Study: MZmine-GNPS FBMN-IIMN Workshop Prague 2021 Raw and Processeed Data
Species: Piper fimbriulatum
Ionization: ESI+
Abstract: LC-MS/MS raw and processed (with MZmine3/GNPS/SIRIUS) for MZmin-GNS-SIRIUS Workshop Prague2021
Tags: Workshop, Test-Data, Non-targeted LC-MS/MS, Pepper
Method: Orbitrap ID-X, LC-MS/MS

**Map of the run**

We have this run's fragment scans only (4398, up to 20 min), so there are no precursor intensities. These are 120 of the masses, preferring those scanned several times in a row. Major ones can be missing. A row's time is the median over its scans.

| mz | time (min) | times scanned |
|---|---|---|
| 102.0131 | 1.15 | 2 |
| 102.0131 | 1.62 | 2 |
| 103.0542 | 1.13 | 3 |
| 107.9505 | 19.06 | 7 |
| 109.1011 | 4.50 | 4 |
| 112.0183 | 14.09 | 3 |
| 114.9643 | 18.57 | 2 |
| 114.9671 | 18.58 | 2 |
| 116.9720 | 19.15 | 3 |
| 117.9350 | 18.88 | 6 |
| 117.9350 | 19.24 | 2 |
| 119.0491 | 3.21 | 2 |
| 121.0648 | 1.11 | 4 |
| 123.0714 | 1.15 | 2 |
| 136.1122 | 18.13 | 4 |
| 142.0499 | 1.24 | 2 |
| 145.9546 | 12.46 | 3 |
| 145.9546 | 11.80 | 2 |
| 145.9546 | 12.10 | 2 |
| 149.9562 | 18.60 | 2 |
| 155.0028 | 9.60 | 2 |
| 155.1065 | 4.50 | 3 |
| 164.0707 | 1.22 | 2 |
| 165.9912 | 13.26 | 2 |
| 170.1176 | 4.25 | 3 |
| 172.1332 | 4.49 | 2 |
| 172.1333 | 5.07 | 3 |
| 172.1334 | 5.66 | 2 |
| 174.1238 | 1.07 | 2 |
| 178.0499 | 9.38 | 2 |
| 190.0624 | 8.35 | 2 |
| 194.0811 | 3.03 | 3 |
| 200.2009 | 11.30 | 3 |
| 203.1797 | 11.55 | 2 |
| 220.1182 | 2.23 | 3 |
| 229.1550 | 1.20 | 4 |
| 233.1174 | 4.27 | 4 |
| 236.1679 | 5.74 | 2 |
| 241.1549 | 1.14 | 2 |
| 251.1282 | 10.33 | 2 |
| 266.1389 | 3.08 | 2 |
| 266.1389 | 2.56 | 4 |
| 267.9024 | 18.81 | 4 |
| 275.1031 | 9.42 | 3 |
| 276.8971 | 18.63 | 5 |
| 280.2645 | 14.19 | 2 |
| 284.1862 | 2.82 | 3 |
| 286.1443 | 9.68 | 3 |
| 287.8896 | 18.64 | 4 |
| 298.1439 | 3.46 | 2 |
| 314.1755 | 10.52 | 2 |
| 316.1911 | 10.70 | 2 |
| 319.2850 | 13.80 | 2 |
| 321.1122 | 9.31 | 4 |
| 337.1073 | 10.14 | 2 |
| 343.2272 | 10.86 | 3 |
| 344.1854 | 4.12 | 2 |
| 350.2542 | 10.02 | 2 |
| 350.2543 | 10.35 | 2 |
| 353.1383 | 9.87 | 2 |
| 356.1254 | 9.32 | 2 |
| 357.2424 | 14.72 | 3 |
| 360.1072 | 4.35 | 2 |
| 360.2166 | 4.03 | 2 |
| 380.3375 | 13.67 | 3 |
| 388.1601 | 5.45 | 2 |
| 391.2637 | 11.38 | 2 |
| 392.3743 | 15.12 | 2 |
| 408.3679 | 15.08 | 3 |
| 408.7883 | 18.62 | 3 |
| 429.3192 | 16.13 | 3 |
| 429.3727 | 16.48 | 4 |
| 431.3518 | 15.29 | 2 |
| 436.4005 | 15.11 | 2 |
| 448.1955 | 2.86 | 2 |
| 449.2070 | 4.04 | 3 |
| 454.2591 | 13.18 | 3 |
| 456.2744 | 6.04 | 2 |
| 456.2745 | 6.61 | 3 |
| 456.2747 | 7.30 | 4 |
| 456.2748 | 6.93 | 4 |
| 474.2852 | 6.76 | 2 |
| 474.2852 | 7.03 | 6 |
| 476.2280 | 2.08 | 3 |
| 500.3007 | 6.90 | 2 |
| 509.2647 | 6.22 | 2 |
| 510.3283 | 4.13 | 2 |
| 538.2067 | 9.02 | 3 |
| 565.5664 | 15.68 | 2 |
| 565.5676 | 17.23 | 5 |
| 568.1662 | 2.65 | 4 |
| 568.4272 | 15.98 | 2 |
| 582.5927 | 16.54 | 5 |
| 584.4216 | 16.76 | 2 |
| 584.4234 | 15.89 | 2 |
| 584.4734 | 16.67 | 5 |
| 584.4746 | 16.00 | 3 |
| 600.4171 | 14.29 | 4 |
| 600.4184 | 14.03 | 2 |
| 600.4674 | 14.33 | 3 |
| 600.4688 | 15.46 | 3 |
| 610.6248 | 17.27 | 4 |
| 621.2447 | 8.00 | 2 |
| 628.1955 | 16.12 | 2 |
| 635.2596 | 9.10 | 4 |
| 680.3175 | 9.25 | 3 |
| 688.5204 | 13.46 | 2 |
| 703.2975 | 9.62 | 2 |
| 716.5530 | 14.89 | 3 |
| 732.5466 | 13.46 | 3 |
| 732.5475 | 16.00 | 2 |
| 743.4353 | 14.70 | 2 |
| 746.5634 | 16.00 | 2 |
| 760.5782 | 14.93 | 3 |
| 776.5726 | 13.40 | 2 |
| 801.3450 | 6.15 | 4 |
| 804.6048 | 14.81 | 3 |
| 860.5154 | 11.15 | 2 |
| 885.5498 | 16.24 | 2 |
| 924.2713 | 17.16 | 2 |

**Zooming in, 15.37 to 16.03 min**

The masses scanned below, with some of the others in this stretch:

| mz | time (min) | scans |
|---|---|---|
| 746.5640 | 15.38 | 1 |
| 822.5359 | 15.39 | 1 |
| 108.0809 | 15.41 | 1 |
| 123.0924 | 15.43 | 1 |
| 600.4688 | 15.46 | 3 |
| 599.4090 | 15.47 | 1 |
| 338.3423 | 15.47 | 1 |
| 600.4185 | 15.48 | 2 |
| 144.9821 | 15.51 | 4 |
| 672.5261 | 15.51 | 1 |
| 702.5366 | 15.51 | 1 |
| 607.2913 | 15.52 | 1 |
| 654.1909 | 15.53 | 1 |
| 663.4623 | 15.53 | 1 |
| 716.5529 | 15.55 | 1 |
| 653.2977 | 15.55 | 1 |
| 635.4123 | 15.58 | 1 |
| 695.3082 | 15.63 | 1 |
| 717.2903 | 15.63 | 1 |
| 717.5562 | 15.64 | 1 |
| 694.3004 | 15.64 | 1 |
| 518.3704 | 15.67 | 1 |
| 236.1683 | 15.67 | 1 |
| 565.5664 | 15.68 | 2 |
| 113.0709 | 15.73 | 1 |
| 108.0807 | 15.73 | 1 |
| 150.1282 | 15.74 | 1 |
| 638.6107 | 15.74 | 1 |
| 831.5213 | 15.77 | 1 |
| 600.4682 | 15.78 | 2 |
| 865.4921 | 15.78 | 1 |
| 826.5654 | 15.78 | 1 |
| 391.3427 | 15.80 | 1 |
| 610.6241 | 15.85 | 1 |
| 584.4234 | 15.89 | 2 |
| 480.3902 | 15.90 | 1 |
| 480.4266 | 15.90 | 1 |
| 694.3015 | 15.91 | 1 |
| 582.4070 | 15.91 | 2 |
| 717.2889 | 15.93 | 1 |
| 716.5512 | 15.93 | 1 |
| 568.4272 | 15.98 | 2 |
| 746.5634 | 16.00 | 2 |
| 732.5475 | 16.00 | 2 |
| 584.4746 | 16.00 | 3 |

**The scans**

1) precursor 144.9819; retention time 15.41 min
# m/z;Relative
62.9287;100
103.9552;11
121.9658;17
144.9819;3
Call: Reads as inorganic or metal-containing ion.

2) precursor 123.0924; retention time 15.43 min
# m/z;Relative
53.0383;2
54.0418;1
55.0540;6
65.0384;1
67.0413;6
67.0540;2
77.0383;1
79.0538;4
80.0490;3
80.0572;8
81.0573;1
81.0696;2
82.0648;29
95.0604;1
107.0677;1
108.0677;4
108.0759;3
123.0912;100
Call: By mass alone: 82.0648 C5H8N+, 81.0696 C6H9+, 80.0490 C5H6N+, 79.0538 C6H7+, 67.0540 C5H7+, 55.0540 C4H7+, 53.0383 C4H5+. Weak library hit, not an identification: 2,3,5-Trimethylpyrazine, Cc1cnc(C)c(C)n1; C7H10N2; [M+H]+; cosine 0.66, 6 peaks.

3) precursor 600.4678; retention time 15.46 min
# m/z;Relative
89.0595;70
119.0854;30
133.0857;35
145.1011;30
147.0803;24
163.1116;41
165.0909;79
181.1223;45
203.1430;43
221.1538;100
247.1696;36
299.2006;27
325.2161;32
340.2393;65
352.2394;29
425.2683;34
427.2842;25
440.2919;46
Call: Likely Polidocanol, CCCCCCCCCCCCOCCOCCOCCOCCOCCOCCOCCOCCOCCO or a close isomer (C30H62O10, [M+NH4]+).
Peak assignments:
- 89.0595 C4H9O2+
- 119.0854 C9H11+
- 133.0857 C6H13O3+
- 145.1011 C11H13+
- 147.0803 C10H11O+
- 163.1116 C11H15O+
- 165.0909 C10H13O2+
- 181.1223 C11H17O2+
- 203.1430 C14H19O+
- 221.1538 C14H21O2+
- 299.2006 C20H27O2+
- 325.2161 C22H29O2+
Ranked candidates for C30H62O10 [M+NH4]+:
- Polidocanol, CCCCCCCCCCCCOCCOCCOCCOCCOCCOCCOCCOCCOCCO (0.38)
- something else (0.62)

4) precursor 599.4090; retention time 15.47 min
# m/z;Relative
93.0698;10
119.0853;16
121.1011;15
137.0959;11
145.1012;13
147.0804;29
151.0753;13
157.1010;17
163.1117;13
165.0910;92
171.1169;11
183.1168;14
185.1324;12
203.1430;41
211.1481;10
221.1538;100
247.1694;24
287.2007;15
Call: Ion formula probably C40H55O4+.
Peak assignments:
- 93.0698 C7H9+
- 119.0853 C9H11+
- 121.1011 C9H13+
- 137.0959 C9H13O+
- 145.1012 C11H13+
- 147.0804 C10H11O+
- 151.0753 C9H11O2+
- 157.1010 C12H13+
- 163.1117 C11H15O+
- 165.0910 C10H13O2+
- 171.1169 C13H15+
- 183.1168 C14H15+
- 185.1324 C14H17+
- 203.1430 C14H19O+
- 211.1481 C16H19+
- 221.1538 C14H21O2+
- 247.1694 C16H23O2+
- 287.2007 C19H27O2+

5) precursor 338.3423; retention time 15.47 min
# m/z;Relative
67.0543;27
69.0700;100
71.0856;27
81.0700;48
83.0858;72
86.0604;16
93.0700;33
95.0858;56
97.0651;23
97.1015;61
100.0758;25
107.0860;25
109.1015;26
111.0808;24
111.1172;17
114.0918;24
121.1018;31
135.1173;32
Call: Ion C22H44NO+, likely [M+H]+ of C22H43NO; structure open.
Peak assignments:
- 67.0543 C5H7+
- 69.0700 C5H9+
- 71.0856 C5H11+
- 81.0700 C6H9+
- 83.0858 C6H11+
- 86.0604 C4H8NO+
- 93.0700 C7H9+
- 95.0858 C7H11+
- 97.0651 C6H9O+
- 97.1015 C7H13+
- 100.0758 C5H10NO+
- 107.0860 C8H11+
- 109.1015 C8H13+
- 111.0808 C7H11O+
- 111.1172 C8H15+
- 114.0918 C6H12NO+
- 121.1018 C9H13+
- 135.1173 C10H15+

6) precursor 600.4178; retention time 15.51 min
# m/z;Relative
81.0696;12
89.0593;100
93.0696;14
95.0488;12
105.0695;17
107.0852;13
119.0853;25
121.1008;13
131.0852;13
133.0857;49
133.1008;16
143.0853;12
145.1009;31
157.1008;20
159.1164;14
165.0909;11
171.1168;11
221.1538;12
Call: By mass alone: 171.1168 C13H15+, 165.0909 C10H13O2+, 159.1164 C12H15+, 157.1008 C12H13+, 145.1009 C11H13+, 143.0853 C11H11+, 133.1008 C10H13+, 133.0857 C6H13O3+, 131.0852 C10H11+, 121.1008 C9H13+, 119.0853 C9H11+, 107.0852 C8H11+, 105.0695 C8H9+, 95.0488 C6H7O+, 93.0696 C7H9+, 89.0593 C4H9O2+, 81.0696 C6H9+. Often a marker: 133.0857 (polyethylene glycol unit), 89.0593 (polyethylene glycol unit); isomers are possible.

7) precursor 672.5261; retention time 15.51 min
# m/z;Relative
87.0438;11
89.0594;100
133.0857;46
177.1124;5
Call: Ion C34H74NO11+, likely [M+NH4]+ of C34H70O11; structure open. Class: Organooxygen compounds.
Peak assignments:
- 87.0438 C4H7O2+
- 89.0594 C4H9O2+
- 133.0857 C6H13O3+
- 177.1124 C8H17O4+
Ranked candidates for C34H70O11 [M+NH4]+:
- CCCCCCCCCCCCCCOCCOCCOCCOCCOCCOCCOCCOCCOCCOCCO (0.28)
- CCCCCCCCCCCCC(C)OCCOCCOCCOCCOCCOCCOCCOCCOCCOCCO (in silico) (0.05)
- something else (0.67)

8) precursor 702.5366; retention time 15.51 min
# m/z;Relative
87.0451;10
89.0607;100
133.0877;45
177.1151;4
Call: Ion formula probably C35H76NO12+.

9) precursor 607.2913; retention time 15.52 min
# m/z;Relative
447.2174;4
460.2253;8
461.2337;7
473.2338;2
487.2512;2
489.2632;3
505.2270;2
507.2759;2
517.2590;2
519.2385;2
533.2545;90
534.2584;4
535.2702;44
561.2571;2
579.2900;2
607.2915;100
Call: Ranked ion formulas (unconfirmed): C30H48NaO9S+, score 0.26.

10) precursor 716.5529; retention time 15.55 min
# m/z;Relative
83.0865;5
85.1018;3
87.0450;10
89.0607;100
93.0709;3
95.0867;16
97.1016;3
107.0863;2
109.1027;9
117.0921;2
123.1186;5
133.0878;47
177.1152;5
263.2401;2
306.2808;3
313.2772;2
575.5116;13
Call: Ion formula probably C36H78NO12+. A better scan would help confirm this.

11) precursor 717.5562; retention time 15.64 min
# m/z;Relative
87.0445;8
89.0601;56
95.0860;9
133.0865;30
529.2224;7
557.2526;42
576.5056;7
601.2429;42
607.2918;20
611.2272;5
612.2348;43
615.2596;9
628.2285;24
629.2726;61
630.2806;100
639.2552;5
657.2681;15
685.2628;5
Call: Ion formula probably C36H78NO12+. The selected precursor is its M+1 isotope peak.

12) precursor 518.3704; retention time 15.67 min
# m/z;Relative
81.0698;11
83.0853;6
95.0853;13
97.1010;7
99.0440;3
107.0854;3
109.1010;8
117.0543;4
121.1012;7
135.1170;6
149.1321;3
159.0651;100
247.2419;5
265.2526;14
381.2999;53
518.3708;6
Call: Ion C27H52NO8+, likely [M+NH4]+ of C27H48O8; structure open.
Peak assignments:
- 81.0698 C6H9+
- 83.0853 C6H11+
- 95.0853 C7H11+
- 97.1010 C7H13+
- 109.1010 C8H13+
- 117.0543 C5H9O3+
- 121.1012 C9H13+
- 135.1170 C10H15+
- 159.0651 C7H11O4+
- 247.2419 C18H31+
- 265.2526 C18H33O+
- 381.2999 C23H41O4+
- 518.3708 precursor
Ranked candidates for C27H48O8 [M+NH4]+:
- 2,3-diacetyloxypropyl 12-acetyloxyoctadecanoate, CCCCCCC(CCCCCCCCCCC(=O)OCC(COC(C)=O)OC(C)=O)OC(C)=O (0.45)
- 1,3-diacetyloxypropan-2-yl 12-acetyloxyoctadecanoate, CCCCCCC(CCCCCCCCCCC(=O)OC(COC(C)=O)COC(C)=O)OC(C)=O (0.07)
- CCCCCCCC(CCCCCCCCCC(=O)OCC(COC(C)=O)OC(C)=O)OC(C)=O (0.06)
- 2,3-diacetyloxypropyl 9-acetyloxyoctadecanoate, CCCCCCCCCC(CCCCCCCC(=O)OCC(COC(C)=O)OC(C)=O)OC(C)=O (0.04)
- 1,3-diacetyloxypropan-2-yl 10-acetyloxyoctadecanoate, CCCCCCCCC(CCCCCCCCC(=O)OC(COC(C)=O)COC(C)=O)OC(C)=O (0.03)
- something else (0.35)

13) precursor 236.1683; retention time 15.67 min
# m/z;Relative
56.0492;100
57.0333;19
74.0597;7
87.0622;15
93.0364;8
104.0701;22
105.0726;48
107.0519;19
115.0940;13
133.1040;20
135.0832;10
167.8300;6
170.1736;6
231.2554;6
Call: Ranked ion formulas (unconfirmed): C11H26NO2S+, score 0.72. If right, neutral C11H25NO2S, [M+H]+. Assuming C11H26NO2S+: peaks explained: 135.0832 C6H15OS+, 133.1040 C7H17S+, 107.0519 C4H11OS+, 105.0726 C5H13S+, 104.0701 C4H10NO2+, 93.0364 C3H9OS+, 74.0597 C3H8NO+, 57.0333 C3H5O+, 56.0492 C3H6N+.

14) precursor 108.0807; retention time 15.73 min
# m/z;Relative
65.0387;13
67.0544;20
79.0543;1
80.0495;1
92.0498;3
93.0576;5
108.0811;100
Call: The ion is C7H10N+. Class: Pyridines and derivatives.
Peak assignments:
- 65.0387 C5H5+ (C2H5N lost)
- 67.0544 C5H7+ (C2H3N lost)
- 79.0543 C6H7+ (CH3N lost)
- 80.0495 C5H6N+ (C2H4 lost)
- 92.0498 C6H6N+ (CH4 lost)
- 93.0576 C6H7N+•
- 108.0811 precursor

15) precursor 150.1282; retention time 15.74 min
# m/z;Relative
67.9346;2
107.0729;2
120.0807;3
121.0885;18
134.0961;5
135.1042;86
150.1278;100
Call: The ion is C10H16N+.
Peak assignments:
- 121.0885 C8H11N+•
- 134.0961 C9H12N+ (CH4 lost)
- 135.1042 C9H13N+•
- 150.1278 precursor

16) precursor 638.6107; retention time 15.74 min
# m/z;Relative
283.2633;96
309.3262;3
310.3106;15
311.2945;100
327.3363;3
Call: The ion is C40H80NO4+.
Peak assignments:
- 283.2633 C18H35O2+
- 310.3106 C20H40NO+
- 311.2945 C20H39O2+

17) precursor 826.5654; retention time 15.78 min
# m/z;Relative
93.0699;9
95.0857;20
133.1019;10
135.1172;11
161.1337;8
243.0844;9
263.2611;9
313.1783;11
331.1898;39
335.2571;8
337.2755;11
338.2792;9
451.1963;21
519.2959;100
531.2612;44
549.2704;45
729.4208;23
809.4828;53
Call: By mass alone: 95.0857 C7H11+, 93.0699 C7H9+.

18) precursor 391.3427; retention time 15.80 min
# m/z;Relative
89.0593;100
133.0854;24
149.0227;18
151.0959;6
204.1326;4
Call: Ion C22H47O5+, likely [M+H]+ of C22H46O5; structure open. Class: Organooxygen compounds.
Peak assignments:
- 151.0959 C6H15O4+

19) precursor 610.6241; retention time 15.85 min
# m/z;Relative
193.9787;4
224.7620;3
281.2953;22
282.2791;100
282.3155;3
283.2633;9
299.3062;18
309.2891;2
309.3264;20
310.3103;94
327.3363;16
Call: Ranked ion formulas (unconfirmed): C38H80N3O2+, score 0.74. If right, neutral C38H79N3O2, [M+H]+. Assuming C38H80N3O2+: fragment formulas: 327.3363 C20H43N2O+, 310.3103 C20H40NO+, 309.3264 C20H41N2+, 283.2633 C18H35O2+, 282.2791 C18H36NO+, 281.2953 C18H37N2+.

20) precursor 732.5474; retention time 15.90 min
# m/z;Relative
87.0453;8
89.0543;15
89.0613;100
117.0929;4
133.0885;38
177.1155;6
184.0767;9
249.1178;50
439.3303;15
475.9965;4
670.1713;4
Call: The ion is C36H78NO13+. A better scan would help confirm this. Some main peaks are unassigned, so the spectrum may be mixed.

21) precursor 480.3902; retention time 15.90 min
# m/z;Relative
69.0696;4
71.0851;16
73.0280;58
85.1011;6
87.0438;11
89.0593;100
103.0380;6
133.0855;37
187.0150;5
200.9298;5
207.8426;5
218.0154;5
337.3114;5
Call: Ion C25H54NO7+, likely [M+NH4]+ of C25H50O7; structure open.
Peak assignments:
- 69.0696 C5H9+
- 71.0851 C5H11+
- 73.0280 C3H5O2+
- 85.1011 C6H13+
- 87.0438 C4H7O2+
- 103.0380 C4H7O3+

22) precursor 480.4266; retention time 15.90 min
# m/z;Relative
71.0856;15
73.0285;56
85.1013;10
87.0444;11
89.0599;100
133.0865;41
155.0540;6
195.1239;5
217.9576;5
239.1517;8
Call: Ion C26H58NO6+, likely [M+NH4]+ of C26H54O6; structure open. Class: Organooxygen compounds. A better scan would help confirm this.
Peak assignments:
- 71.0856 C5H11+
- 73.0285 C3H5O2+
- 85.1013 C6H13+
- 87.0444 C4H7O2+
- 155.0540 C4H11O6+
Ranked candidates for C26H54O6 [M+NH4]+:
- 2-[2-[2-[2-(2-hexadecoxyethoxy)ethoxy]ethoxy]ethoxy]ethanol, CCCCCCCCCCCCCCCCOCCOCCOCCOCCOCCO (0.43)
- something else (0.57)

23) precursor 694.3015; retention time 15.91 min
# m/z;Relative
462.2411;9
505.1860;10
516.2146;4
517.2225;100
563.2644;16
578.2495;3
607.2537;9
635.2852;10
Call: Ranked ion formulas (unconfirmed): C41H44NO9+, score 0.48.

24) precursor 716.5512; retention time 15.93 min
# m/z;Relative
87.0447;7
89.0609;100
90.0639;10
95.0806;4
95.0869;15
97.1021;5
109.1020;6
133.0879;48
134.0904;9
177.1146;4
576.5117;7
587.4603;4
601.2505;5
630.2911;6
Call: Ion formula probably C36H78NO12+. A better scan would help confirm this.

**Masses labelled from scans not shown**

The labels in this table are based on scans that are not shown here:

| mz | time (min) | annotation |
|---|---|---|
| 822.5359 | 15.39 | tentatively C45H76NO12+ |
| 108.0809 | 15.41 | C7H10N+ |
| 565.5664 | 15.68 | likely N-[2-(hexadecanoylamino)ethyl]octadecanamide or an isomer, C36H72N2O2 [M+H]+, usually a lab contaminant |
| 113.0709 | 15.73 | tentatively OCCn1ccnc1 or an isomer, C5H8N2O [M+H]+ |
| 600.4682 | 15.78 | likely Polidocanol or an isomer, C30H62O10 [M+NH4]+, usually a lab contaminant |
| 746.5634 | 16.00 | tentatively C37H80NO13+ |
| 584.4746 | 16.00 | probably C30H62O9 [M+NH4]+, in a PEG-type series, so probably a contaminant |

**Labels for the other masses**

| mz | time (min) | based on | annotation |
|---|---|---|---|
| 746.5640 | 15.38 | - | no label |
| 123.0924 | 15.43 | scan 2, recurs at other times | no label (perhaps background, or a peak's tail) |
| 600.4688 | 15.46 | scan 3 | likely Polidocanol or an isomer, C30H62O10 [M+NH4]+, usually a lab contaminant |
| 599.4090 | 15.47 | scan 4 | tentatively C40H55O4+ |
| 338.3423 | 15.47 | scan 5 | probably C22H43NO [M+H]+ |
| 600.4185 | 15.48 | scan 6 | no label |
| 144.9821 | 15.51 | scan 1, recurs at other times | probably an inorganic or metal-containing ion (perhaps background, or a peak's tail) |
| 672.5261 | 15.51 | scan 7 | probably C34H70O11 [M+NH4]+, in a PEG-type series, so probably a contaminant |
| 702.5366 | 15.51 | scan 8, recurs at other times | tentatively C35H76NO12+ (perhaps background, or a peak's tail) |
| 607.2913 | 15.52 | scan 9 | no label |
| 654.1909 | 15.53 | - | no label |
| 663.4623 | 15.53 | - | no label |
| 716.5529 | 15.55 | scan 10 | tentatively C36H78NO12+, in a PEG-type series, so probably a contaminant |
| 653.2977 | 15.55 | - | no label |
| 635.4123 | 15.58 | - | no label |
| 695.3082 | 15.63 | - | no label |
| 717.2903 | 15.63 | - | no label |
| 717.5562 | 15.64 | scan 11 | perhaps an isotope peak of C36H78NO12+ |
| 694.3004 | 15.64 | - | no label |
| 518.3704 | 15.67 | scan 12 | probably C27H48O8 [M+NH4]+ |
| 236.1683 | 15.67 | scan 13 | no label |
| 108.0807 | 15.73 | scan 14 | C7H10N+ |
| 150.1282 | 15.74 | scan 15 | C10H16N+ |
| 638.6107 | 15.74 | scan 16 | C40H80NO4+ |
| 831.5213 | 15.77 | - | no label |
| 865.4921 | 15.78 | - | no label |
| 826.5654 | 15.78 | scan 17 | no label |
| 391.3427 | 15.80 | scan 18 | probably C22H46O5 [M+H]+ |
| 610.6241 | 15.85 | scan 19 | no label |
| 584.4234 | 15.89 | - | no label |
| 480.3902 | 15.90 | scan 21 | probably C25H50O7 [M+NH4]+ |
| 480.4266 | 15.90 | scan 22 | probably C26H54O6 [M+NH4]+ |
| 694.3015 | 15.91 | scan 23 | no label |
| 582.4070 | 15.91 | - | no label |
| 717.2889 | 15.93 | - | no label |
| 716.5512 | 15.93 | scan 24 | tentatively C36H78NO12+, in a PEG-type series, so probably a contaminant |
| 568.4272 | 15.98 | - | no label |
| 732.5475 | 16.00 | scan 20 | probably C36H78NO13+ (the spectrum may be mixed) |